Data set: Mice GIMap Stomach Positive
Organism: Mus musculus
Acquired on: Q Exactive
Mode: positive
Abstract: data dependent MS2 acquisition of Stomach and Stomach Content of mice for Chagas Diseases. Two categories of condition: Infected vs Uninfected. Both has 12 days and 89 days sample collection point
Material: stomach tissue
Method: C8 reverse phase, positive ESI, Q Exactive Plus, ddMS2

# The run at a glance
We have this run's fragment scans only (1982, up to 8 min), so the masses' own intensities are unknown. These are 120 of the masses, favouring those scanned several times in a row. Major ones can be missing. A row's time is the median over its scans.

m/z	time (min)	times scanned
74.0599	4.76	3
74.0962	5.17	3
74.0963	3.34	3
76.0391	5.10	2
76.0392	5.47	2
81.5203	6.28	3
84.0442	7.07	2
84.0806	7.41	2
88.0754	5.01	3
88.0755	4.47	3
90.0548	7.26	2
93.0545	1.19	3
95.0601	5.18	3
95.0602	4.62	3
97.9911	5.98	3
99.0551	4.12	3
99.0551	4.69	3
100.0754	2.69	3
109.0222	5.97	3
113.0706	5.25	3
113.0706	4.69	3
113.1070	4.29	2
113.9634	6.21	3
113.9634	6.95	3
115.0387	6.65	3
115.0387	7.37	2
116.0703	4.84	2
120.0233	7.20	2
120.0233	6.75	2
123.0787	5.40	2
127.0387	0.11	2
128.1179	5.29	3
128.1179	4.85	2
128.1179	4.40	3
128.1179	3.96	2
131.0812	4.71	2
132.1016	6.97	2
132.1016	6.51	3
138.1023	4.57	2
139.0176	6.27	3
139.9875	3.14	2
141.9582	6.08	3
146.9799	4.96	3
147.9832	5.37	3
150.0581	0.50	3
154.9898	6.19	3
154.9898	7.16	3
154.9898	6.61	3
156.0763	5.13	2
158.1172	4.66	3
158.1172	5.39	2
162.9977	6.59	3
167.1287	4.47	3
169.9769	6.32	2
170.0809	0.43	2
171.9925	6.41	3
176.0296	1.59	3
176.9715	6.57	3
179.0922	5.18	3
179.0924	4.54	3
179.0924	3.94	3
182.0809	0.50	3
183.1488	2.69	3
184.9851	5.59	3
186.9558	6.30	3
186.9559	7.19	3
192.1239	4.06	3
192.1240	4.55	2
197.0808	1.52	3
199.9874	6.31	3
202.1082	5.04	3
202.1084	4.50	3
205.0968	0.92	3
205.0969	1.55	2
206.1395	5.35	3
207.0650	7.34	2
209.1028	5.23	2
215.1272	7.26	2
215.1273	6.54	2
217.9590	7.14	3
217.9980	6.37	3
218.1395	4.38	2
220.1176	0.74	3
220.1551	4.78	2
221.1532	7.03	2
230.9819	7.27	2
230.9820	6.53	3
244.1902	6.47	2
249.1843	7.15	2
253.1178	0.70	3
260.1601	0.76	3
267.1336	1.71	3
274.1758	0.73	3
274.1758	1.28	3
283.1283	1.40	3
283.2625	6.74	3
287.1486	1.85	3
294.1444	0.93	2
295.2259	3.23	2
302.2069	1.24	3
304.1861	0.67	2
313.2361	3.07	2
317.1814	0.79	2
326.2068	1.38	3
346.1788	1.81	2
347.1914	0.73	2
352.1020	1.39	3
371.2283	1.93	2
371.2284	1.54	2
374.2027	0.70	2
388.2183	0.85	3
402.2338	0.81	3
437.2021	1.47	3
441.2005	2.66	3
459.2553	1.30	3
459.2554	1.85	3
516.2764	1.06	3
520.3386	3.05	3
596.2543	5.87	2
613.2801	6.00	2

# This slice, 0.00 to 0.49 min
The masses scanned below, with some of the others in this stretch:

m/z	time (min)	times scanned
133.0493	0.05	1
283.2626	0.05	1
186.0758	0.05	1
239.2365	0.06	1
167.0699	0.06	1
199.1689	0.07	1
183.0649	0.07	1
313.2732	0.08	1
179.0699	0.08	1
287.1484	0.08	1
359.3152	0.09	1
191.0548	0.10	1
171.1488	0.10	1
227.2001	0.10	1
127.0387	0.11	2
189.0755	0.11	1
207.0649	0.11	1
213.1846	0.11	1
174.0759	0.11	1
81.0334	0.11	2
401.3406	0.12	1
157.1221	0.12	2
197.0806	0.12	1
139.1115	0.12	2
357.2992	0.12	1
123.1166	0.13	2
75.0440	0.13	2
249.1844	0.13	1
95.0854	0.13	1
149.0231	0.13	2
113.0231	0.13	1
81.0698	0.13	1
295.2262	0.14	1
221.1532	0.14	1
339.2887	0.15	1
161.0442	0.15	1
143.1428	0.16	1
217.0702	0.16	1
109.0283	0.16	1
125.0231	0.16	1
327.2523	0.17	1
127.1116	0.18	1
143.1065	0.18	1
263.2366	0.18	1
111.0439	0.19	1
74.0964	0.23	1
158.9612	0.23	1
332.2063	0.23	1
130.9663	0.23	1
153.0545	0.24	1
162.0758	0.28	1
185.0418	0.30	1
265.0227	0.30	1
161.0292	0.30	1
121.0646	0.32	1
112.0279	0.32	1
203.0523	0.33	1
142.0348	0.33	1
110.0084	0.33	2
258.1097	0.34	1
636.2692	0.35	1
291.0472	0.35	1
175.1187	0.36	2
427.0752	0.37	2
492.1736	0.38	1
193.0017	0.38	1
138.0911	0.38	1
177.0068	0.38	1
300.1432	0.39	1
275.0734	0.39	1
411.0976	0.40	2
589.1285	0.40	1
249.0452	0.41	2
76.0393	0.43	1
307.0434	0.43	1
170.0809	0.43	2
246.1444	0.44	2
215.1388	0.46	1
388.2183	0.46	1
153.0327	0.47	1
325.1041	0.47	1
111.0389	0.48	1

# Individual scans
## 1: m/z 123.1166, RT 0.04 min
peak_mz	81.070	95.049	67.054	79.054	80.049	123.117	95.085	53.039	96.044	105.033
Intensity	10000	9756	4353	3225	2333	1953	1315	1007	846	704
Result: Ion formula C9H15+; adduct and structure open.
Fragment ions: 123.117 precursor; 95.085 C7H11+ loss of C2H4; 81.070 C6H9+ loss of C3H6; 79.054 C6H7+ loss of C3H8; 67.054 C5H7+ loss of C4H8; 53.039 C4H5+ loss of C5H10

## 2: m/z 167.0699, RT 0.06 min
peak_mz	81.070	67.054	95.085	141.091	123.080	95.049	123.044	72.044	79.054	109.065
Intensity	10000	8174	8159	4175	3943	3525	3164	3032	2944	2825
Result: Ion formula C9H11O3+; adduct and structure open.
Fragment ions: 123.080 C8H11O+ loss of CO2; 123.044 C7H7O2+ loss of C2H4O; 109.065 C7H9O+ loss of C2H2O2; 95.085 C7H11+ loss of C2O3; 95.049 C6H7O+ loss of C3H4O2; 81.070 C6H9+ loss of C3H2O3; 79.054 C6H7+ loss of C3H4O3; 67.054 C5H7+

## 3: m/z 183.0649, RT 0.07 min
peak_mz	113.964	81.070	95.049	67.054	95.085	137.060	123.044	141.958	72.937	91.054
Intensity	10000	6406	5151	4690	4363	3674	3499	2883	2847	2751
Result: Ion formula C9H11O4+; adduct and structure open.
Fragment ions: 137.060 C8H9O2+ loss of CH2O2; 123.044 C7H7O2+ loss of C2H4O2; 95.085 C7H11+ loss of C2O4; 95.049 C6H7O+ loss of C3H4O3; 91.054 C7H7+ loss of C2H4O4; 81.070 C6H9+; 67.054 C5H7+
Possible structures for C9H10O4 [M+H]+ (probability): 13% Hydroxyphenyllactic acid, O=C(O)C(O)Cc1ccc(O)cc1; 87% none of these

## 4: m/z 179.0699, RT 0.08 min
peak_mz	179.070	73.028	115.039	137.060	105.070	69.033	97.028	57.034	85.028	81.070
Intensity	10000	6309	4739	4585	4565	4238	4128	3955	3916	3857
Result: Ion formula C10H11O3+; adduct and structure open.
Fragment ions: 179.070 precursor; 137.060 C8H9O2+ loss of C2H2O; 115.039 C5H7O3+ loss of C5H4; 105.070 C8H9+ loss of C2H2O3; 97.028 C5H5O2+ loss of C5H6O; 85.028 C4H5O2+ loss of C6H6O; 81.070 C6H9+ loss of C4H2O3; 73.028 C3H5O2+; 69.033 C4H5O+; 57.034 C3H5O+

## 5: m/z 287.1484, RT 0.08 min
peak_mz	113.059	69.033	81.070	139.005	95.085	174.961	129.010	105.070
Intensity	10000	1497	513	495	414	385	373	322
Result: Tentatively C=C(C)C(=O)OCCOCCOCCOC(=O)C(=C)C or a related isomer (C14H22O6, [M+H]+). Class: Carboxylic acids and derivatives.
Fragment ions: 113.059 C6H9O2+; 95.085 C7H11+; 81.070 C6H9+; 69.033 C4H5O+
Possible structures for C14H22O6 [M+H]+ (probability): 42% C=C(C)C(=O)OCCOCCOCCOC(=O)C(=C)C; 58% none of these

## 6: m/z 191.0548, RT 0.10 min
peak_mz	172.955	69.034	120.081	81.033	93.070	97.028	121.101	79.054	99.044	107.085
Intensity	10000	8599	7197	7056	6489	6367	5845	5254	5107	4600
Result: Small ions: 120.081 C8H10N+, 99.044 C5H7O2+, 97.028 C5H5O2+, 81.033 C5H5O+, 69.034 C4H5O+. Often a marker: 120.081 (phenylalanine immonium); isomers are possible.

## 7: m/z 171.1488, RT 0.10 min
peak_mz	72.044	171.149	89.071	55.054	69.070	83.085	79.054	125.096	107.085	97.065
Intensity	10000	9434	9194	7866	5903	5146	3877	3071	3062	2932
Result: Likely formula C9H18N2O ([M+H]+, ion C9H19N2O+).
Fragment ions: 171.149 precursor; 125.096 C8H13O+ loss of CH6N2; 107.085 C8H11+; 97.065 C6H9O+ loss of C3H10N2; 89.071 C3H9N2O+ loss of C6H10; 83.085 C6H11+ loss of C3H8N2O; 79.054 C6H7+; 72.044 C3H6NO+ loss of C6H13N; 69.070 C5H9+; 55.054 C4H7+

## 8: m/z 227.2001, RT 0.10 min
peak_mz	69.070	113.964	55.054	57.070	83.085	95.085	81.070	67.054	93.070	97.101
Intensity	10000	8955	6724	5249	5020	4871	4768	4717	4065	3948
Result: Small ions: 97.101 C7H13+, 95.085 C7H11+, 83.085 C6H11+, 81.070 C6H9+, 69.070 C5H9+, 67.054 C5H7+, 57.070 C4H9+, 55.054 C4H7+.

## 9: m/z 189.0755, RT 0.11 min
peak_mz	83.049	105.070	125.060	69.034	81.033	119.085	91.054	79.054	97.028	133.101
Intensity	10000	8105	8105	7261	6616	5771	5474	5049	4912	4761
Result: Ion formula C8H13O5+; adduct and structure open.
Fragment ions: 125.060 C7H9O2+ loss of CH2O2 + H2O; 97.028 C5H5O2+ loss of C3H8O3; 91.054 C7H7+; 83.049 C5H7O+; 81.033 C5H5O+; 79.054 C6H7+; 69.034 C4H5O+

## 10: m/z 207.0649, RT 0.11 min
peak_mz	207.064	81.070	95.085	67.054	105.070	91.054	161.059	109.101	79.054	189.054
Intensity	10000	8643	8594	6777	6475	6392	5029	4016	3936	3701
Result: Ion formula C11H11O4+; adduct and structure open.
Fragment ions: 207.064 precursor; 189.054 C11H9O3+ loss of H2O; 161.059 C10H9O2+ loss of CH2O2; 105.070 C8H9+; 91.054 C7H7+; 79.054 C6H7+; 67.054 C5H7+

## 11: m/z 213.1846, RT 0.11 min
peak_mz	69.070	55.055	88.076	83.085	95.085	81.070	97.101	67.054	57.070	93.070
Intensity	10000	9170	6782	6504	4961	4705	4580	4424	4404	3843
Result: Small ions: 97.101 C7H13+, 95.085 C7H11+, 83.085 C6H11+, 81.070 C6H9+, 69.070 C5H9+, 67.054 C5H7+, 57.070 C4H9+, 55.055 C4H7+.

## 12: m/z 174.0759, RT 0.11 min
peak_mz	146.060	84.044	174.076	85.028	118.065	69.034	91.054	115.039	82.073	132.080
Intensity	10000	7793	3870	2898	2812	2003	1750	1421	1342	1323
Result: Ion formula C7H12NO4+; adduct and structure open.
Fragment ions: 174.076 precursor; 115.039 C5H7O3+ loss of C2H5NO; 85.028 C4H5O2+ loss of C3H7NO2; 84.044 C4H6NO+ loss of C3H6O3; 69.034 C4H5O+

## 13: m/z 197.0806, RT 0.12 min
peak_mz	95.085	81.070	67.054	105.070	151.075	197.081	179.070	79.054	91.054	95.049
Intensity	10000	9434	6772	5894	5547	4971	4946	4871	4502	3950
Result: Ion formula C10H13O4+; adduct and structure open.
Fragment ions: 197.081 precursor; 179.070 C10H11O3+ loss of H2O; 151.075 C9H11O2+ loss of CH2O2; 105.070 C8H9+ loss of C2H4O4; 95.085 C7H11+; 95.049 C6H7O+; 91.054 C7H7+; 81.070 C6H9+; 79.054 C6H7+; 67.054 C5H7+

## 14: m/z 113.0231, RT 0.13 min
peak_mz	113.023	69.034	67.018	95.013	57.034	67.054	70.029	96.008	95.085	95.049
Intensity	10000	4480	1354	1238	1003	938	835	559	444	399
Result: Tentatively 3-Furoic acid, O=C(O)c1ccoc1 or a related isomer (C5H4O3, [M+H]+).
Fragment ions: 113.023 precursor; 95.013 C5H3O2+ loss of H2O; 69.034 C4H5O+ loss of CO2; 67.018 C4H3O+ loss of CH2O2; 57.034 C3H5O+ loss of C2O2
Possible structures for C5H4O3 [M+H]+ (probability): 22% 3-Furoic acid, O=C(O)c1ccoc1; 5% 5-hydroxypyran-2-one, O=c1ccc(O)co1; 3% 6-hydroxypyran-2-one, O=c1cccc(O)o1; 70% none of these

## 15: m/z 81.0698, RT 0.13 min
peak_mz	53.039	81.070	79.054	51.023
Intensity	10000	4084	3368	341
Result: Ion formula C6H9+; adduct and structure open.
Fragment ions: 81.070 precursor; 53.039 C4H5+ loss of C2H4

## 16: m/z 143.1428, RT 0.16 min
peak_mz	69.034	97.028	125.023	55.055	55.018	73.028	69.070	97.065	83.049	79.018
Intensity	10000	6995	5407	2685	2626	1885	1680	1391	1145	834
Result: Ion formula C9H19O+; adduct and structure open.

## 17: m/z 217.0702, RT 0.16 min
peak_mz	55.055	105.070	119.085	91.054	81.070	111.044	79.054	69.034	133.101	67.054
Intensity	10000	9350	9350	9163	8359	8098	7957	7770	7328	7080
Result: Ion formula C9H13O6+; adduct and structure open.
Fragment ions: 111.044 C6H7O2+; 105.070 C8H9+; 91.054 C7H7+; 81.070 C6H9+; 79.054 C6H7+; 69.034 C4H5O+; 67.054 C5H7+; 55.055 C4H7+

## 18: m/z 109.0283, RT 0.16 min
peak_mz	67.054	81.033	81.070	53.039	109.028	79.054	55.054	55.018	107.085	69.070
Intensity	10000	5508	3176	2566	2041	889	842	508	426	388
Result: Best ion formula, uncertain: C6H5O2+.

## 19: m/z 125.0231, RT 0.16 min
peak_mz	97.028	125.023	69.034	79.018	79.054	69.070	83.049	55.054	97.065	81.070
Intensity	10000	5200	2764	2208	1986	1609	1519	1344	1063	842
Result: Likely formula C6H4O3 ([M+H]+, ion C6H5O3+).
Fragment ions: 125.023 precursor; 97.028 C5H5O2+ loss of CO; 79.018 C5H3O+ loss of CH2O2; 69.034 C4H5O+ loss of C2O2
Possible structures for C6H4O3 [M+H]+ (probability): 12% 2,5-Furandicarboxaldehyde, O=Cc1ccc(C=O)o1; 4% 6-oxopyran-3-carbaldehyde, O=Cc1ccc(=O)oc1; 4% 2-(5-oxofuran-2-ylidene)acetaldehyde, O=CC=C1C=CC(=O)O1; 3% 7,8-dioxabicyclo[4.2.0]octa-1,3,5-trien-2-ol, Oc1cccc2ooc12; 77% none of these

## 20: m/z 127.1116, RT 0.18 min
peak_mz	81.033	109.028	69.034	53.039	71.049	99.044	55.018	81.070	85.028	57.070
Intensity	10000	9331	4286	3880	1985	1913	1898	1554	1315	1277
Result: Ion formula C8H15O+; adduct and structure open.

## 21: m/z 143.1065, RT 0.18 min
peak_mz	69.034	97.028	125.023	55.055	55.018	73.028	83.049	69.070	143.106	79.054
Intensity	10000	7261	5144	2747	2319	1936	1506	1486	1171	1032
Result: Likely formula C8H14O2 ([M+H]+, ion C8H15O2+).
Fragment ions: 143.106 precursor; 83.049 C5H7O+ loss of C3H8O; 79.054 C6H7+; 73.028 C3H5O2+ loss of C5H10; 69.070 C5H9+ loss of C3H6O2; 69.034 C4H5O+ loss of C4H10O; 55.055 C4H7+ loss of C4H8O2; 55.018 C3H3O+ loss of C5H12O

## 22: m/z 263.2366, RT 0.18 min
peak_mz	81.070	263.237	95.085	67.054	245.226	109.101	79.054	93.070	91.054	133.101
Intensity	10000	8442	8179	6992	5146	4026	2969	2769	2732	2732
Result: Ion formula C18H31O+; adduct and structure open. Class: Fatty Acyls.
Fragment ions: 263.237 precursor; 245.226 C18H29+ loss of H2O; 133.101 C10H13+; 109.101 C8H13+; 95.085 C7H11+; 93.070 C7H9+; 91.054 C7H7+; 81.070 C6H9+; 79.054 C6H7+; 67.054 C5H7+

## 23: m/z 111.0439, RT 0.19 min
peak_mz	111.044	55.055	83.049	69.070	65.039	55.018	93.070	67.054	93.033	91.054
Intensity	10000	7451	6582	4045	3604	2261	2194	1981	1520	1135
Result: Ion formula C6H7O2+; adduct and structure open.
Fragment ions: 111.044 precursor; 93.033 C6H5O+ loss of H2O; 83.049 C5H7O+ loss of CO; 67.054 C5H7+ loss of CO2; 65.039 C5H5+ loss of CH2O2; 55.055 C4H7+ loss of C2O2; 55.018 C3H3O+ loss of C3H4O

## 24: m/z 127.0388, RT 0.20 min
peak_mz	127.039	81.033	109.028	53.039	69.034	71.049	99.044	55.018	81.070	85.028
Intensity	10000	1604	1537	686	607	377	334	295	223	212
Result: Ion formula C6H7O3+; adduct and structure open.
Fragment ions: 127.039 precursor; 109.028 C6H5O2+ loss of H2O; 99.044 C5H7O2+ loss of CO; 85.028 C4H5O2+ loss of C2H2O; 81.033 C5H5O+ loss of CH2O2; 71.049 C4H7O+ loss of C2O2; 69.034 C4H5O+ loss of C2H2O2; 55.018 C3H3O+ loss of C3H4O2; 53.039 C4H5+ loss of C2H2O3

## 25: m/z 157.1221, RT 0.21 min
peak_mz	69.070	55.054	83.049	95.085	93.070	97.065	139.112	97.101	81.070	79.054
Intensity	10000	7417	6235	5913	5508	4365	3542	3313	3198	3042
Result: Losses from the precursor: H2O to 139.112, C2H4O2 to 97.101. Small ions: 139.112 C9H15O+, 97.101 C7H13+, 97.065 C6H9O+, 95.085 C7H11+, 83.049 C5H7O+, 81.070 C6H9+, 69.070 C5H9+, 55.054 C4H7+.

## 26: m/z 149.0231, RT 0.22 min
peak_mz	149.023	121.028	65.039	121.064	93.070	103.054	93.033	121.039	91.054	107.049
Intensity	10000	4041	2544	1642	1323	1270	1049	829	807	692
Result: Ion formula C8H5O3+; adduct and structure open.

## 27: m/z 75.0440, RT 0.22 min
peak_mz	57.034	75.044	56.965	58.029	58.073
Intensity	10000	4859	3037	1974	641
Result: Likely formula C3H6O2 ([M+H]+, ion C3H7O2+).
Fragment ions: 75.044 precursor; 57.034 C3H5O+ loss of H2O
Possible structures (probability): 21% propionate, CCC(=O)O as [M+H]+; 13% Reuterin, O=CCCO as [M+H]+; 11% Hydroxyacetone, CC(=O)CO as [M+H]+; 5% Glycerol, OCC(O)CO as [M+H-H2O]+; 50% none of these

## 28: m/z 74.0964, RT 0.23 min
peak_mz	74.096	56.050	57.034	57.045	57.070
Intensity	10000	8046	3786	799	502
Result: Best ion formula, uncertain: C4H12N+.

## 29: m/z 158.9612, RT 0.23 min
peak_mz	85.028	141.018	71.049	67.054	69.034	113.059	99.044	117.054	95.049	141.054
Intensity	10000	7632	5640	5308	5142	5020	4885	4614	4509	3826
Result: Likely iron adduct ion: FeC3H5NO3+. A better scan would help confirm this.

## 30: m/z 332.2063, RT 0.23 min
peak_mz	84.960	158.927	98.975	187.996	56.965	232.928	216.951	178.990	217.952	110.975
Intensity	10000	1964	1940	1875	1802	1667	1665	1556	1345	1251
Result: Unassigned.

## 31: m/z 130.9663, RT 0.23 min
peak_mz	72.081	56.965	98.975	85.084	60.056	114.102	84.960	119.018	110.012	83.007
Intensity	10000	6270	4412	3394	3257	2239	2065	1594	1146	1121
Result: Losses from the precursor: C2H2O3 to 56.965.

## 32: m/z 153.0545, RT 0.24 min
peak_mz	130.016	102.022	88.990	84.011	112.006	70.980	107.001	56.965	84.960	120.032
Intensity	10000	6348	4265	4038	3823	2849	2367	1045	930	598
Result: Likely calcium adduct ion: CaC2H13N2O3+.

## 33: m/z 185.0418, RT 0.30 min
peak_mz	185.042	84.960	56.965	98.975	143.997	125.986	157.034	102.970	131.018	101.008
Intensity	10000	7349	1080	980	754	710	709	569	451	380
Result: Best ion formula, uncertain: C6H10NaO5+. A better scan would help confirm this.

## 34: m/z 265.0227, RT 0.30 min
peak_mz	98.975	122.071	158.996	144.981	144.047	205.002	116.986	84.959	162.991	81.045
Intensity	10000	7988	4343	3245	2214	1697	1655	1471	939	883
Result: Likely calcium adduct ion: CaC7H13O8+. A better scan would help confirm this.

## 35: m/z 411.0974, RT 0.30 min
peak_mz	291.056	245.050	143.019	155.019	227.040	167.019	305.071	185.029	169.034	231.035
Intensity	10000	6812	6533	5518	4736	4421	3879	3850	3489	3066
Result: Losses from the precursor: C6H12O6 to 231.035.

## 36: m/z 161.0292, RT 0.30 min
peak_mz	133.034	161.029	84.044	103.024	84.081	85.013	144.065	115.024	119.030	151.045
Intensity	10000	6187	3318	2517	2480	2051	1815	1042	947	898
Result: Likely magnesium adduct ion: MgC4H9O5+.

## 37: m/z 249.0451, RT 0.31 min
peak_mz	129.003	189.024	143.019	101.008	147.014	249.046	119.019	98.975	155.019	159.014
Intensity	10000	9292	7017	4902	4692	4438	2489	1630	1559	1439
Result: Losses from the precursor: C2H4O2 to 189.024.

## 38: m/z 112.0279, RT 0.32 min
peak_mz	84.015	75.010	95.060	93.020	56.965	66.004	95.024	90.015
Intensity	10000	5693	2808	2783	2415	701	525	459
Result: Small ions: 95.024 C4H3N2O+.

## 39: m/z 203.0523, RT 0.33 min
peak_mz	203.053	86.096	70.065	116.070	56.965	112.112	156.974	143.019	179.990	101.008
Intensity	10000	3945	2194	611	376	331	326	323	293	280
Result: Unknown.

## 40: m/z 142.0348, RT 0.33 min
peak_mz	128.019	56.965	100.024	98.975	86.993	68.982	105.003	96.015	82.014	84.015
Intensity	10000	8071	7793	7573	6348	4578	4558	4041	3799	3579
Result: Losses from the precursor: C2H2O to 100.024, C2H4O2 to 82.014.

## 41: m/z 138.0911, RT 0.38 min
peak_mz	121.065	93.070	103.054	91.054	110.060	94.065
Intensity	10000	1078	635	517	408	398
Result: Ion formula C8H12NO+; adduct and structure open. Class: Benzene and substituted derivatives.
Fragment ions: 121.065 C8H9O+ loss of NH3; 110.060 C6H8NO+ loss of C2H4; 103.054 C8H7+ loss of H2O + NH3; 93.070 C7H9+ loss of CH3NO; 91.054 C7H7+ loss of CH5NO

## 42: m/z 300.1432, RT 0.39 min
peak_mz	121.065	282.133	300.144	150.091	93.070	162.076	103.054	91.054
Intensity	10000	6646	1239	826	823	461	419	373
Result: Likely formula C14H21NO6 ([M+H]+, ion C14H22NO6+).
Fragment ions: 300.144 precursor; 282.133 C14H20NO5+ loss of H2O; 162.076 C6H12NO4+; 150.091 C9H12NO+; 121.065 C8H9O+; 103.054 C8H7+; 93.070 C7H9+
Possible structures for C14H21NO6 [M+H]+ (probability): 6% Oc1ccc(CCNCC2(O)OCC(O)C(O)C2O)cc1 (in silico); 5% OCC1OC(O)(CNCCc2ccc(O)cc2)C(O)C1O (in silico); 89% none of these

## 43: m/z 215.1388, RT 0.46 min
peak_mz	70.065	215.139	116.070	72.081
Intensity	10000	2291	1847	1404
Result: Likely formula C10H18N2O3 ([M+H]+, ion C10H19N2O3+). Class: Carboxylic acids and derivatives.
Fragment ions: 215.139 precursor; 116.070 C5H10NO2+ loss of C5H9NO; 72.081 C4H10N+; 70.065 C4H8N+

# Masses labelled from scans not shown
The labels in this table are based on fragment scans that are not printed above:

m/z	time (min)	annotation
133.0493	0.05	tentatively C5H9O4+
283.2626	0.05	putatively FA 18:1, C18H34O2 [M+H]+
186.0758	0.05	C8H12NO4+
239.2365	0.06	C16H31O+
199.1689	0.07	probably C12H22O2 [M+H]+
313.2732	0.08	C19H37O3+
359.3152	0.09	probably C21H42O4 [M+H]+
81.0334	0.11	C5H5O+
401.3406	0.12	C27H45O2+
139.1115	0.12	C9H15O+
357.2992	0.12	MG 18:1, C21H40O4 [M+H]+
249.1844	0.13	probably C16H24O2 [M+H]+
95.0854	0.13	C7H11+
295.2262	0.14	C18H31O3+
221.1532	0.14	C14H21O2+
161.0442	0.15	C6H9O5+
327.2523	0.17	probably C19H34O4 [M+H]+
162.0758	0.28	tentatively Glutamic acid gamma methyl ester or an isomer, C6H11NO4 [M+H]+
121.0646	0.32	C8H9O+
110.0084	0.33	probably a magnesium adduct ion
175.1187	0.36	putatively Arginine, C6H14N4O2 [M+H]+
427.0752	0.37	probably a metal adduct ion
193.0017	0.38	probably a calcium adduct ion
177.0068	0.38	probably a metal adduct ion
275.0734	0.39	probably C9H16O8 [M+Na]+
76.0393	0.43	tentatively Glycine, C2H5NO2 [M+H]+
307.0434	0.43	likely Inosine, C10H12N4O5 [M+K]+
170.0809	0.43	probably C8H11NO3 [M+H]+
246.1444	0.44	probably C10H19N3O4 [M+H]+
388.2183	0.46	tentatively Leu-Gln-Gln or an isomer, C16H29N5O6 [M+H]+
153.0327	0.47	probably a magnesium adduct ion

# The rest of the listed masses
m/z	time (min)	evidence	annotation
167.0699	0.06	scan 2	C9H11O3+
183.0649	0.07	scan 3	C9H11O4+
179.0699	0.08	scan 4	C10H11O3+
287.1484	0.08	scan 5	tentatively C=C(C)C(=O)OCCOCCOCCOC(=O)C(=C)C or an isomer, C14H22O6 [M+H]+, usually a lab contaminant
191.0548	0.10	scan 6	unlabelled
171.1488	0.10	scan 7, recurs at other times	probably C9H18N2O [M+H]+ (perhaps background, or a peak's tail)
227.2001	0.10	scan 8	unlabelled
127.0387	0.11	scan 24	C6H7O3+
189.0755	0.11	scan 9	C8H13O5+
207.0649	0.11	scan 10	C11H11O4+
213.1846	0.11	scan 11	unlabelled
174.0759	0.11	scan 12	C7H12NO4+
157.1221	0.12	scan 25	unlabelled
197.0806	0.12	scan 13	C10H13O4+
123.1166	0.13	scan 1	C9H15+
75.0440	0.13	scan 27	probably C3H6O2 [M+H]+
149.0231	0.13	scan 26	probably C8H5O3+
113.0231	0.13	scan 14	tentatively 3-Furoic acid or an isomer, C5H4O3 [M+H]+
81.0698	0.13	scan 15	C6H9+
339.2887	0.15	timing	probably [M+H-H2O]+ of the molecule that gives 357.2992 (MG 18:1)
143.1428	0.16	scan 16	probably C9H19O+
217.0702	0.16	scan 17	C9H13O6+
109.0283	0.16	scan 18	tentatively C6H5O2+
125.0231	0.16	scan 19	probably C6H4O3 [M+H]+
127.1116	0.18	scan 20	probably C8H15O+
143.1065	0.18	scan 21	probably C8H14O2 [M+H]+
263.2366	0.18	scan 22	C18H31O+
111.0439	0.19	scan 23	C6H7O2+
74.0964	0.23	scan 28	tentatively C4H12N+
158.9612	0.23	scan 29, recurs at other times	probably an iron adduct ion (perhaps background, or a peak's tail)
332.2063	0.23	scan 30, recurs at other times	unlabelled (perhaps background, or a peak's tail)
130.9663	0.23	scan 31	unlabelled
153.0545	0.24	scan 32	probably a calcium adduct ion
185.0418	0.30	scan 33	tentatively C6H10NaO5+
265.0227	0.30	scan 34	probably a calcium adduct ion
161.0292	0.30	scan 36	probably a magnesium adduct ion
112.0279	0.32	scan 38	unlabelled
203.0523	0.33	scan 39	unlabelled
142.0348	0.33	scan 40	unlabelled
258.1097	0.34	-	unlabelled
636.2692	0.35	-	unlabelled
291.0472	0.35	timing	probably [M+K]+ of the molecule that gives 275.0734 (C9H16O8)
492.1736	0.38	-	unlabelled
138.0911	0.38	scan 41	C8H12NO+
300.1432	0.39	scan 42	probably C14H21NO6 [M+H]+
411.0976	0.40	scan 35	unlabelled
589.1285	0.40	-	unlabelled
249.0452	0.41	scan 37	unlabelled
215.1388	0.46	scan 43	probably C10H18N2O3 [M+H]+
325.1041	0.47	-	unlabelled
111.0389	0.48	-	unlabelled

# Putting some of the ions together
- At 0.12 min, 2 masses probably come from one molecule, MG 18:1 (C21H40O4): 357.2992 [M+H]+ and 339.2887 [M+H-H2O]+.
- At 0.39 min, 2 masses probably come from one molecule, C9H16O8: 275.0734 [M+Na]+ and 291.0472 [M+K]+.